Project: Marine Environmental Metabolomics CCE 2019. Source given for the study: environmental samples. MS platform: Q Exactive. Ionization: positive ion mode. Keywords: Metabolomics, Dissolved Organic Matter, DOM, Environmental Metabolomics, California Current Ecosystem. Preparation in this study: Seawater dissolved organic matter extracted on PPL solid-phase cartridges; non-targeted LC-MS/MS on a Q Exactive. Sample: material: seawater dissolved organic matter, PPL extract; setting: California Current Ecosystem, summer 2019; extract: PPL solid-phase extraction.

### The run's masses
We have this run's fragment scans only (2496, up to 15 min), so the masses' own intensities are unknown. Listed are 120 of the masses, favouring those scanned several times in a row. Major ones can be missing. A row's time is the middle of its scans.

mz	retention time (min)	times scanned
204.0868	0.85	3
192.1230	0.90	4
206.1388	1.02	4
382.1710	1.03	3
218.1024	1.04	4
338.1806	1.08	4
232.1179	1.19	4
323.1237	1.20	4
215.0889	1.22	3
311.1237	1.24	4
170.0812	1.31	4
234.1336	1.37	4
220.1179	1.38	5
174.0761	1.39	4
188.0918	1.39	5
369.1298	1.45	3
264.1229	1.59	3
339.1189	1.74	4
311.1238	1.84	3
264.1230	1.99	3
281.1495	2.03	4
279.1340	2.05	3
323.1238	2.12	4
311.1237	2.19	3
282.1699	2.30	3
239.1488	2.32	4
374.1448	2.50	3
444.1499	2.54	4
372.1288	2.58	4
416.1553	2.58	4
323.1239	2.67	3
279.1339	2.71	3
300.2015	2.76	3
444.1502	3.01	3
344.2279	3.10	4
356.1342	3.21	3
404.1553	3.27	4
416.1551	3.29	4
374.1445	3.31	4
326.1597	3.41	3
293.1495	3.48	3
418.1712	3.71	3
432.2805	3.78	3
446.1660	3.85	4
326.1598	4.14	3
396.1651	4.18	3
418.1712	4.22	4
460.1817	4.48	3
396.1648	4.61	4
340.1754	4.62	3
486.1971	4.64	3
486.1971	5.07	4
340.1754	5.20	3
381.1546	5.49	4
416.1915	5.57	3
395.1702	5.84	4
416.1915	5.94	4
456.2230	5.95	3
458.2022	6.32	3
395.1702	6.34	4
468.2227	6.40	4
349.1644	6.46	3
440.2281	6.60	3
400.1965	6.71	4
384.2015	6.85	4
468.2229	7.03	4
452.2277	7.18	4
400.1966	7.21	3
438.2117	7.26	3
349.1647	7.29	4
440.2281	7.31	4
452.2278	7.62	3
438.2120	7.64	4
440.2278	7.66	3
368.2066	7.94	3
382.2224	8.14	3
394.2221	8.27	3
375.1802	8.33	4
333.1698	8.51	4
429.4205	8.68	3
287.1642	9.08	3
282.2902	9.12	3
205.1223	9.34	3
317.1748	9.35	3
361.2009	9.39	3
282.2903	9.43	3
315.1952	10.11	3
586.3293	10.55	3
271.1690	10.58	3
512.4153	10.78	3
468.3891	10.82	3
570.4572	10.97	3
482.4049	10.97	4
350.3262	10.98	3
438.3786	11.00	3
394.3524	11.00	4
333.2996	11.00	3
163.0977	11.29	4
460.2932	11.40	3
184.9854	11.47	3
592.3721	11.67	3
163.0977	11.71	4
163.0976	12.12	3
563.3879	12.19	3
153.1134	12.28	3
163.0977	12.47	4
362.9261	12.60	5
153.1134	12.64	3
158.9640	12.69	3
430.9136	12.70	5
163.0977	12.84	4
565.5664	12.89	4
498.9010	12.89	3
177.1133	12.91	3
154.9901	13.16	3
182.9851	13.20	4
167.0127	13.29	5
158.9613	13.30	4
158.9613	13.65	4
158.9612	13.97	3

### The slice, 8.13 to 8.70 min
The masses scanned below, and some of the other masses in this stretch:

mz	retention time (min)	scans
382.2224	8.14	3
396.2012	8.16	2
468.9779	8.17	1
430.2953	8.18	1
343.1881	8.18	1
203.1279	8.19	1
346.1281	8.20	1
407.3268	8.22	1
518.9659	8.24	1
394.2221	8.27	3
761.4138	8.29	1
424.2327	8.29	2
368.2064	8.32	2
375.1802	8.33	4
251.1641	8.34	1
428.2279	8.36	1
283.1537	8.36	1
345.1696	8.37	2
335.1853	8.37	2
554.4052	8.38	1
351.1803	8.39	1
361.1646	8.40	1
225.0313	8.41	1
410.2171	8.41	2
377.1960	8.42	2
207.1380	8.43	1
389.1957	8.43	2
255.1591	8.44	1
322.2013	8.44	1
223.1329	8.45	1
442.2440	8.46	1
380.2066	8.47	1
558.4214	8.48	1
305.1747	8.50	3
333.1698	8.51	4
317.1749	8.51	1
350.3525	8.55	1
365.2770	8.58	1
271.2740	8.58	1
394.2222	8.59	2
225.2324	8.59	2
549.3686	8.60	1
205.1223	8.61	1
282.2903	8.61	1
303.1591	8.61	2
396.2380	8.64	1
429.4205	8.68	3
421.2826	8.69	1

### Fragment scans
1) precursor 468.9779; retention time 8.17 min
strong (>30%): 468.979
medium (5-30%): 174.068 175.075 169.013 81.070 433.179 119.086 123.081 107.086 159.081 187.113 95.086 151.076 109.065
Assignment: Fragments with one fitting formula: 123.081 C8H11O+, 119.086 C9H11+, 109.065 C7H9O+, 107.086 C8H11+, 95.086 C7H11+, 81.070 C6H9+.

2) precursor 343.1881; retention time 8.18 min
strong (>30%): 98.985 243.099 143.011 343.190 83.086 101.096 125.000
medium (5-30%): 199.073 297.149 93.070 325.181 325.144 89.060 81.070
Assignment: [M+H]+ of C14H31O7P; a weak lead is bis(2-butoxyethyl) 2-hydroxyethyl phosphate, CCCCOCCOP(=O)(OCCO)OCCOCCCC or something close to it. Estimated probability 0.51.
Structure candidates for C14H31O7P [M+H]+, most likely first: 0.23 bis(2-butoxyethyl) 2-hydroxyethyl phosphate, CCCCOCCOP(=O)(OCCO)OCCOCCCC; 0.77 not listed
Peaks: 343.190 C14H32O7P+ precursor; 243.099 C8H20O6P+ (loss of C6H12O); 199.073 C6H16O5P+ (loss of C8H16O2); 143.011 C2H8O5P+; 125.000 C2H6O4P+; 101.096 C6H13O+; 98.985 H4O4P+; 93.070 C7H9+; 89.060 C4H9O2+; 83.086 C6H11+; 81.070 C6H9+

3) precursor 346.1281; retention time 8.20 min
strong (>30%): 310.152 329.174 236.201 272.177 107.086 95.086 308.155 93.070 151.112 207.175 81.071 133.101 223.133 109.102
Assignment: Losses from the precursor: HCl to 310.152. Fragments with one fitting formula: 151.112 C10H15O+, 133.101 C10H13+, 109.102 C8H13+, 107.086 C8H11+, 95.086 C7H11+, 93.070 C7H9+, 81.071 C6H9+.

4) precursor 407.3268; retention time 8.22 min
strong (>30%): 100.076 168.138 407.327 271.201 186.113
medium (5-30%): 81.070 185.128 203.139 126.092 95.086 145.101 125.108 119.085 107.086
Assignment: C24H43N2O3+; most likely C24H42N2O3 as [M+H]+. No structure assigned. Estimated probability 0.80.
Peaks: 407.327 C24H43N2O3+ precursor; 203.139 C9H19N2O3+; 186.113 C9H16NO3+; 185.128 C9H17N2O2+; 168.138 C10H18NO+; 145.101 C11H13+; 126.092 C7H12NO+; 125.108 C7H13N2+; 119.085 C9H11+; 107.086 C8H11+; 100.076 C5H10NO+; 95.086 C7H11+; 81.070 C6H9+

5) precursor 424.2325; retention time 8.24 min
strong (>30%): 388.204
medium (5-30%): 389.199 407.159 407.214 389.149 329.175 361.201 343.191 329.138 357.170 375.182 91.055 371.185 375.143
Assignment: C22H34NO7+; most likely C22H30O7 as [M+NH4]+. No structure assigned. Some main peaks are unassigned, so the spectrum may be mixed.

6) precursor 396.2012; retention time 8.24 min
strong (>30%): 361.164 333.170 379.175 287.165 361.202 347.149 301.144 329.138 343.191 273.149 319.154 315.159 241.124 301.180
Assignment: C20H30NO7+; most likely C20H26O7 as [M+NH4]+. No structure assigned. Estimated probability 0.98.
Peaks: 347.149 C19H23O6+; 333.170 C19H25O5+ (loss of CH5NO2); 315.159 C19H23O4+; 301.180 C19H25O3+ (loss of CH5NO4); 301.144 C18H21O4+; 287.165 C18H23O3+ (loss of C2H7NO4); 273.149 C17H21O3+ (loss of C3H9NO4)

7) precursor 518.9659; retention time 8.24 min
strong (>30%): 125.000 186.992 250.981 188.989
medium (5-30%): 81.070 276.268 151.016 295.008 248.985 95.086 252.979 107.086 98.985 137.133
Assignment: Fragments with one fitting formula: 137.133 C10H17+, 107.086 C8H11+, 95.086 C7H11+, 81.070 C6H9+.

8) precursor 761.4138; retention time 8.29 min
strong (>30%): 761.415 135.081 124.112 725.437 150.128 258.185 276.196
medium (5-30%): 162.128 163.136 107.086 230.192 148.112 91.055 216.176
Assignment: Fragments with one fitting formula: 162.128 C11H16N+, 150.128 C10H16N+, 148.112 C10H14N+, 135.081 C9H11O+, 124.112 C8H14N+, 107.086 C8H11+, 91.055 C7H7+.

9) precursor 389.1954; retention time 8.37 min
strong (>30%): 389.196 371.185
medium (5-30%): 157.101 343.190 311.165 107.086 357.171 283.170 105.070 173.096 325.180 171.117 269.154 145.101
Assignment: Composition C22H29O6+; not identified further. Estimated probability 1.00.
Peaks: 389.196 C22H29O6+ precursor; 357.171 C21H25O5+ (loss of CH4O); 325.180 C21H25O3+ (loss of CH2O2 + H2O); 311.165 C20H23O3+ (loss of C2H6O3); 283.170 C19H23O2+ (loss of C3H6O4); 269.154 C18H21O2+ (loss of C4H8O4); 173.096 C12H13O+; 171.117 C13H15+; 157.101 C12H13+; 145.101 C11H13+; 107.086 C8H11+; 105.070 C8H9+

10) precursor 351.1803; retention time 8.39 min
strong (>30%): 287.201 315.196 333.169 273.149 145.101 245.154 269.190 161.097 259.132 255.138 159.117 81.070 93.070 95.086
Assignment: Composition C19H27O6+; not identified further. Estimated probability 0.99.
Peaks: 273.149 C17H21O3+ (loss of C2H6O3); 255.138 C17H19O2+; 245.154 C16H21O2+ (loss of C3H6O4); 161.097 C11H13O+ (loss of C8H14O5); 159.117 C12H15+ (loss of C7H12O6); 145.101 C11H13+; 95.086 C7H11+; 93.070 C7H9+; 81.070 C6H9+

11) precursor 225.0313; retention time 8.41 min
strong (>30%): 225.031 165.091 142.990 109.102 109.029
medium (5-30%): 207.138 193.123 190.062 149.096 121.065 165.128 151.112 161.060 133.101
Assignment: C11H10ClO3+; most likely C11H9ClO3 as [M+H]+. No structure assigned.

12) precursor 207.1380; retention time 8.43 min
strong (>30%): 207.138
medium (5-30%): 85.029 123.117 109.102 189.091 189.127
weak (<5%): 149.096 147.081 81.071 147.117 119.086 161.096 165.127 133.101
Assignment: Composition C13H19O2+; not identified further. Estimated probability 0.99.
Peaks: 207.138 C13H19O2+ precursor; 189.127 C13H17O+ (loss of H2O); 165.127 C11H17O+ (loss of C2H2O); 161.096 C11H13O+ (loss of C2H6O); 149.096 C10H13O+ (loss of C3H6O); 147.117 C11H15+ (loss of C2H4O2); 147.081 C10H11O+ (loss of C3H8O); 133.101 C10H13+ (loss of C3H6O2); 123.117 C9H15+ (loss of C4H4O2); 119.086 C9H11+ (loss of C4H8O2); 109.102 C8H13+ (loss of C5H6O2); 85.029 C4H5O2+ (loss of C9H14); 81.071 C6H9+ (loss of C7H10O2)

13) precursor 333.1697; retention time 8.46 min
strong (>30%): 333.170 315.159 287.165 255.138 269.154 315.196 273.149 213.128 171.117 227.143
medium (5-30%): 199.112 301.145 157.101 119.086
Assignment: Composition C19H25O5+; not identified further. Estimated probability 1.00.
Peaks: 333.170 C19H25O5+ precursor; 315.159 C19H23O4+ (loss of H2O); 301.145 C18H21O4+ (loss of CH4O); 287.165 C18H23O3+ (loss of CH2O2); 273.149 C17H21O3+ (loss of C2H4O2); 269.154 C18H21O2+ (loss of CH2O2 + H2O); 227.143 C16H19O+ (loss of C3H6O4); 213.128 C15H17O+ (loss of C4H8O4); 199.112 C14H15O+ (loss of C5H10O4); 171.117 C13H15+ (loss of C6H10O5); 157.101 C12H13+ (loss of C7H12O5); 119.086 C9H11+

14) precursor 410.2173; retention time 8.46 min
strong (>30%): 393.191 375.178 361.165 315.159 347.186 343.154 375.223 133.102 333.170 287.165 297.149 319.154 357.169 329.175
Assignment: C21H32NO7+; most likely C21H28O7 as [M+NH4]+. No structure assigned. Estimated probability 0.91.
Peaks: 393.191 C21H29O7+ (loss of NH3); 361.165 C20H25O6+; 347.186 C20H27O5+ (loss of CH5NO2); 343.154 C20H23O5+; 333.170 C19H25O5+ (loss of C2H7NO2); 329.175 C20H25O4+; 319.154 C18H23O5+ (loss of C3H9NO2); 315.159 C19H23O4+; 297.149 C19H21O3+; 287.165 C18H23O3+ (loss of C3H9NO4); 133.102 C10H13+

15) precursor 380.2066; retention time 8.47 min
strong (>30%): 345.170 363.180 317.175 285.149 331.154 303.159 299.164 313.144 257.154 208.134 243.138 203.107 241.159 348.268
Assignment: Composition C20H30NO6+; not identified further. Estimated probability 1.00.
Peaks: 363.180 C20H27O6+ (loss of NH3); 345.170 C20H25O5+ (loss of H2O + NH3); 331.154 C19H23O5+; 317.175 C19H25O4+ (loss of CH5NO2); 313.144 C19H21O4+; 303.159 C18H23O4+ (loss of C2H7NO2); 299.164 C19H23O3+; 285.149 C18H21O3+; 257.154 C17H21O2+ (loss of C3H9NO4); 241.159 C17H21O+ (loss of C3H9NO5); 208.134 C12H18NO2+ (loss of C8H12O4); 203.107 C13H15O2+ (loss of C7H15NO4)

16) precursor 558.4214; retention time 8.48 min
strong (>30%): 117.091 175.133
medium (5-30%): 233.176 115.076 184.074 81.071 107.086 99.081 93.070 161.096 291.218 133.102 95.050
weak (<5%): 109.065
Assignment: Tentatively PPG (9), CC(O)COC(C)COC(C)COC(C)COC(C)COC(C)COC(C)COC(C)COC(C)CO (C27H56O10, [M+NH4]+). Estimated probability 0.62.
Structure candidates for C27H56O10 [M+NH4]+, most likely first: 0.62 PPG (9), CC(O)COC(C)COC(C)COC(C)COC(C)COC(C)COC(C)COC(C)COC(C)CO; 0.38 not listed
Peaks: 291.218 C15H31O5+; 233.176 C12H25O4+; 175.133 C9H19O3+; 161.096 C11H13O+; 133.102 C10H13+; 117.091 C6H13O2+; 115.076 C6H11O2+; 109.065 C7H9O+; 107.086 C8H11+; 99.081 C6H11O+; 95.050 C6H7O+; 93.070 C7H9+; 81.071 C6H9+

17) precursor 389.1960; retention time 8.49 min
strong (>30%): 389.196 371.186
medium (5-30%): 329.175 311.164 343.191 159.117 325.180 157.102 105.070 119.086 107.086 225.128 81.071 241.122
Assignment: Composition C22H29O6+; not identified further. Estimated probability 1.00.
Peaks: 389.196 C22H29O6+ precursor; 371.186 C22H27O5+ (loss of H2O); 343.191 C21H27O4+ (loss of CH2O2); 329.175 C20H25O4+ (loss of C2H4O2); 325.180 C21H25O3+ (loss of CH2O2 + H2O); 311.164 C20H23O3+ (loss of C2H6O3); 225.128 C16H17O+ (loss of C6H12O5); 159.117 C12H15+; 157.102 C12H13+; 119.086 C9H11+; 107.086 C8H11+; 105.070 C8H9+; 81.071 C6H9+

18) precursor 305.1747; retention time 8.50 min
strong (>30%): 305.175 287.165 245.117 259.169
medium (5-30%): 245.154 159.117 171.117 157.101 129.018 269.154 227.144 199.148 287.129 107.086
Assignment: Composition C18H25O4+; not identified further. Estimated probability 1.00.
Peaks: 305.175 C18H25O4+ precursor; 287.165 C18H23O3+ (loss of H2O); 269.154 C18H21O2+ (loss of 2 H2O); 259.169 C17H23O2+ (loss of CH2O2); 245.154 C16H21O2+ (loss of C2H4O2); 245.117 C15H17O3+ (loss of C3H8O); 227.144 C16H19O+ (loss of C2H6O3); 199.148 C15H19+ (loss of C3H6O4); 171.117 C13H15+ (loss of C5H10O4); 159.117 C12H15+ (loss of C6H10O4); 157.101 C12H13+ (loss of C6H12O4); 129.018 C5H5O4+ (loss of C13H20); 107.086 C8H11+ (loss of C10H14O4)

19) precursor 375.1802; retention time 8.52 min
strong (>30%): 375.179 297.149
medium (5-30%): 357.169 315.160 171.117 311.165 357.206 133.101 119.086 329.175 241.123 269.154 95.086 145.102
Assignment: Composition C21H27O6+; not identified further. Estimated probability 1.00.
Peaks: 375.179 C21H27O6+ precursor; 329.175 C20H25O4+ (loss of CH2O2); 315.160 C19H23O4+ (loss of C2H4O2); 311.165 C20H23O3+ (loss of CH2O2 + H2O); 297.149 C19H21O3+ (loss of C2H6O3); 269.154 C18H21O2+ (loss of C3H6O4); 241.123 C16H17O2+ (loss of C5H10O4); 171.117 C13H15+; 145.102 C11H13+; 133.101 C10H13+; 119.086 C9H11+; 95.086 C7H11+

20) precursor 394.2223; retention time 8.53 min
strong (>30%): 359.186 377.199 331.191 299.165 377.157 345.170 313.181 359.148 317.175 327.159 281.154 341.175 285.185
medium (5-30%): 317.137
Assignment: C21H32NO6+; most likely C21H28O6 as [M+NH4]+. No structure assigned. Estimated probability 0.97.
Peaks: 359.186 C21H27O5+ (loss of H2O + NH3); 345.170 C20H25O5+; 341.175 C21H25O4+ (loss of 2 H2O + NH3); 331.191 C20H27O4+ (loss of CH5NO2); 327.159 C20H23O4+; 317.175 C19H25O4+ (loss of C2H7NO2); 313.181 C20H25O3+; 299.165 C19H23O3+; 285.185 C19H25O2+ (loss of C2H7NO4); 281.154 C19H21O2+

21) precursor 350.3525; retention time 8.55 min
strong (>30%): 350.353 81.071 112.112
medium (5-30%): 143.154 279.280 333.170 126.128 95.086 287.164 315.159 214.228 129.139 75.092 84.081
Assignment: [M+H]+ of C22H43N3; a weak lead is CC(C)=CCCC(C)=CCCC(C)=CCNCCCNCCCCN or something close to it. Estimated probability 0.50.
Peaks: 350.353 C22H44N3+ precursor; 279.280 C18H35N2+ (loss of C4H9N); 214.228 C12H28N3+ (loss of C10H16); 143.154 C8H19N2+; 129.139 C7H17N2+; 126.128 C8H16N+; 112.112 C7H14N+; 95.086 C7H11+; 84.081 C5H10N+; 81.071 C6H9+; 75.092 C3H11N2+

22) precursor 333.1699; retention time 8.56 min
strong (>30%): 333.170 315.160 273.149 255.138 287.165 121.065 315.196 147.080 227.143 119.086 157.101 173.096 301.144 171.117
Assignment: Composition C19H25O5+; not identified further. Estimated probability 1.00.
Peaks: 333.170 C19H25O5+ precursor; 315.160 C19H23O4+ (loss of H2O); 301.144 C18H21O4+ (loss of CH4O); 287.165 C18H23O3+ (loss of CH2O2); 273.149 C17H21O3+ (loss of C2H4O2); 227.143 C16H19O+ (loss of C3H6O4); 173.096 C12H13O+ (loss of C7H12O4); 171.117 C13H15+ (loss of C6H10O5); 157.101 C12H13+ (loss of C7H12O5); 147.080 C10H11O+ (loss of C9H14O4); 121.065 C8H9O+; 119.086 C9H11+

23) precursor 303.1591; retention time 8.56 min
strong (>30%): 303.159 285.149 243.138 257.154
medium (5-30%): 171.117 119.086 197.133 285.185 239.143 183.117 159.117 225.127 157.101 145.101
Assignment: Composition C18H23O4+; not identified further. Estimated probability 1.00.
Peaks: 303.159 C18H23O4+ precursor; 285.149 C18H21O3+ (loss of H2O); 257.154 C17H21O2+ (loss of CH2O2); 243.138 C16H19O2+ (loss of C2H4O2); 239.143 C17H19O+ (loss of CH2O2 + H2O); 225.127 C16H17O+ (loss of C2H6O3); 197.133 C15H17+ (loss of C3H6O4); 183.117 C14H15+ (loss of C4H8O4); 171.117 C13H15+ (loss of C5H8O4); 159.117 C12H15+ (loss of C6H8O4); 157.101 C12H13+ (loss of C6H10O4); 145.101 C11H13+ (loss of C7H10O4); 119.086 C9H11+ (loss of C9H12O4)

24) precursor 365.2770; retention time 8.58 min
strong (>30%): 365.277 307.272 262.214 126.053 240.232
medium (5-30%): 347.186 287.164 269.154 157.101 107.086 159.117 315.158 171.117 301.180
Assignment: [M+Na]+ of C19H38N2O3; a weak lead is Lauramidopropyl betaine, CCCCCCCCCCCC(=O)NCCC[N+](C)(C)CC(=O)[O-] or something close to it. A better scan would help confirm this. Estimated probability 0.58.
Peaks: 365.277 C19H38N2NaO3+ precursor; 307.272 C17H36N2NaO+ (loss of C2H2O2); 262.214 C15H29NNaO+ (loss of C4H9NO2); 240.232 C15H30NO+ (loss of C4H8NNaO2); 171.117 C13H15+; 159.117 C12H15+; 157.101 C12H13+; 126.053 C4H9NNaO2+; 107.086 C8H11+

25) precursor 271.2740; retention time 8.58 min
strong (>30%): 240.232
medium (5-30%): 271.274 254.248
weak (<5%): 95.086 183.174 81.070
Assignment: [M+H]+ of C16H34N2O; a weak lead is N-[3-(methylamino)propyl]dodecanamide, CCCCCCCCCCCC(=O)NCCCNC or something close to it. Estimated probability 0.67.
Peaks: 271.274 C16H35N2O+ precursor; 254.248 C16H32NO+ (loss of NH3); 240.232 C15H30NO+ (loss of CH5N)

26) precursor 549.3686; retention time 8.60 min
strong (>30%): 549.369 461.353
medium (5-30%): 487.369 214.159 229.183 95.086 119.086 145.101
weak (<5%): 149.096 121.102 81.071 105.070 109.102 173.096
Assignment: Formula candidates: C34H49N2O4+, score 0.83. Under C34H49N2O4+: assigned ions: 487.369 C33H47N2O+, 461.353 C31H45N2O+, 214.159 C15H20N+, 173.096 C12H13O+, 149.096 C10H13O+, 145.101 C11H13+, 121.102 C9H13+, 119.086 C9H11+, 109.102 C8H13+, 105.070 C8H9+, 95.086 C7H11+, 81.071 C6H9+.

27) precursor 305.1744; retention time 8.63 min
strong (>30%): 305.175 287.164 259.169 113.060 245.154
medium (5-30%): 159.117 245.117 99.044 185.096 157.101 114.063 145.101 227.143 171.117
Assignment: Composition C18H25O4+; not identified further. Estimated probability 1.00.
Peaks: 305.175 C18H25O4+ precursor; 245.154 C16H21O2+ (loss of C2H4O2); 227.143 C16H19O+ (loss of C2H6O3); 185.096 C13H13O+ (loss of C5H12O3); 171.117 C13H15+ (loss of C5H10O4); 159.117 C12H15+ (loss of C6H10O4); 157.101 C12H13+ (loss of C6H12O4); 145.101 C11H13+ (loss of C7H12O4); 113.060 C6H9O2+ (loss of C12H16O2); 99.044 C5H7O2+

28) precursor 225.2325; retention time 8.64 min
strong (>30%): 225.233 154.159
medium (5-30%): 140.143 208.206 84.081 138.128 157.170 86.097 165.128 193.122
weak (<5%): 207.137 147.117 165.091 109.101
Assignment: C14H29N2+; most likely C14H28N2 as [M+H]+. No structure assigned. Estimated probability 0.92.
Peaks: 225.233 C14H29N2+ precursor; 208.206 C14H26N+ (loss of NH3); 157.170 C9H21N2+ (loss of C5H8); 154.159 C10H20N+ (loss of C4H9N); 140.143 C9H18N+ (loss of C5H11N); 138.128 C9H16N+ (loss of C5H13N); 86.097 C5H12N+ (loss of C9H17N); 84.081 C5H10N+ (loss of C9H19N)

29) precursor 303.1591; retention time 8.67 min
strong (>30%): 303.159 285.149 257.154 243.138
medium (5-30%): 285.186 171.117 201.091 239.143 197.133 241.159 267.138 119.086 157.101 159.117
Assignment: Composition C18H23O4+; not identified further. Estimated probability 1.00.
Peaks: 303.159 C18H23O4+ precursor; 285.149 C18H21O3+ (loss of H2O); 267.138 C18H19O2+ (loss of 2 H2O); 257.154 C17H21O2+ (loss of CH2O2); 243.138 C16H19O2+ (loss of C2H4O2); 241.159 C17H21O+ (loss of CH2O3); 239.143 C17H19O+ (loss of CH2O2 + H2O); 201.091 C13H13O2+ (loss of C5H10O2); 197.133 C15H17+ (loss of C3H6O4); 171.117 C13H15+ (loss of C5H8O4); 159.117 C12H15+ (loss of C6H8O4); 157.101 C12H13+ (loss of C6H10O4); 119.086 C9H11+ (loss of C9H12O4)

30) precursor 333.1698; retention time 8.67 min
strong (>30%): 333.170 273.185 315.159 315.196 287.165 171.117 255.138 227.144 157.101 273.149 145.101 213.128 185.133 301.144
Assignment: Composition C19H25O5+; not identified further. Estimated probability 1.00.
Peaks: 333.170 C19H25O5+ precursor; 301.144 C18H21O4+ (loss of CH4O); 287.165 C18H23O3+ (loss of CH2O2); 273.149 C17H21O3+ (loss of C2H4O2); 255.138 C17H19O2+ (loss of C2H6O3); 227.144 C16H19O+ (loss of C3H6O4); 213.128 C15H17O+ (loss of C4H8O4); 185.133 C14H17+ (loss of C5H8O5); 171.117 C13H15+ (loss of C6H10O5); 157.101 C12H13+ (loss of C7H12O5); 145.101 C11H13+ (loss of C8H12O5)

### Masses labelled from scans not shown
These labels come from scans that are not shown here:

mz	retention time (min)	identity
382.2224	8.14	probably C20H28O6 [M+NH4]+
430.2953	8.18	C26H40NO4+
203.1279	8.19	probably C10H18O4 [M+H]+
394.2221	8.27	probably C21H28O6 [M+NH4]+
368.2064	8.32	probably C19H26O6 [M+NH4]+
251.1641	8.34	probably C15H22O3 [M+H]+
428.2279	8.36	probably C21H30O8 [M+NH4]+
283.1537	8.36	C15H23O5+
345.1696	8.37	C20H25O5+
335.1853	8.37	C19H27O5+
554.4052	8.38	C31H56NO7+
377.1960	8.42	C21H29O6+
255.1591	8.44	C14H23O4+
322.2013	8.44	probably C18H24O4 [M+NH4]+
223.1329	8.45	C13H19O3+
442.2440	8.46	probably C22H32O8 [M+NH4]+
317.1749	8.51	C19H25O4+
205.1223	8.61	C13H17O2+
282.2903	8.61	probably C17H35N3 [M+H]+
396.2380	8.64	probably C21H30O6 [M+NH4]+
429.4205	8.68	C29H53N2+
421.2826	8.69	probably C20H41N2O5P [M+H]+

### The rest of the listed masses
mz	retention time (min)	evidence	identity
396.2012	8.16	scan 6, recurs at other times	probably C20H26O7 [M+NH4]+ (perhaps background, or a peak's tail)
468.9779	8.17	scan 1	unknown
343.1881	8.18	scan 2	tentatively bis(2-butoxyethyl) 2-hydroxyethyl phosphate or an isomer, C14H31O7P [M+H]+, usually a lab contaminant
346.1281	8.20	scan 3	unknown
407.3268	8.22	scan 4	probably C24H42N2O3 [M+H]+
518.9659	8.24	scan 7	unknown
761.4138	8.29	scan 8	unknown
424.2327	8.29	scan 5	probably C22H30O7 [M+NH4]+ (the spectrum may be mixed)
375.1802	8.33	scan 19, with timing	probably [M+H-2H2O]+ of the molecule that gives 428.2279 (C21H30O8)
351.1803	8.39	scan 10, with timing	probably [M+H]+ of the molecule that gives 368.2064 (C19H26O6)
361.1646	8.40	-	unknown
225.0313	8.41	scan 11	probably C11H9ClO3 [M+H]+
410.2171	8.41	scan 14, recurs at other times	probably C21H28O7 [M+NH4]+ (perhaps background, or a peak's tail)
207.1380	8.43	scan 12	C13H19O2+
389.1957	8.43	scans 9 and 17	C22H29O6+
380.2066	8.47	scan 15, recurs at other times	C20H30NO6+ (perhaps background, or a peak's tail)
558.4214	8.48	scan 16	tentatively PPG (9), C27H56O10 [M+NH4]+, usually a lab contaminant
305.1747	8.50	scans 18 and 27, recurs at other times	C18H25O4+ (perhaps background, or a peak's tail)
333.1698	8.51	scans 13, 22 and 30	C19H25O5+
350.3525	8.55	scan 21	tentatively CC(C)=CCCC(C)=CCCC(C)=CCNCCCNCCCCN or an isomer, C22H43N3 [M+H]+
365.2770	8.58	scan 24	tentatively Lauramidopropyl betaine or an isomer, C19H38N2O3 [M+Na]+, usually a lab contaminant
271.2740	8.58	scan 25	tentatively N-[3-(methylamino)propyl]dodecanamide or an isomer, C16H34N2O [M+H]+, usually a lab contaminant
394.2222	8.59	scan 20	probably C21H28O6 [M+NH4]+
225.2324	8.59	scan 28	probably C14H28N2 [M+H]+
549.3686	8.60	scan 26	unknown
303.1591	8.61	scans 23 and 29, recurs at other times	C18H23O4+ (perhaps background, or a peak's tail)

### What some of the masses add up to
- At 8.32 min, 2 masses probably come from one molecule, C19H26O6: 368.2064 [M+NH4]+ and 351.1803 [M+H]+.
- At 8.36 min, 2 masses probably come from one molecule, C21H30O8: 428.2279 [M+NH4]+ and 375.1802 [M+H-2H2O]+.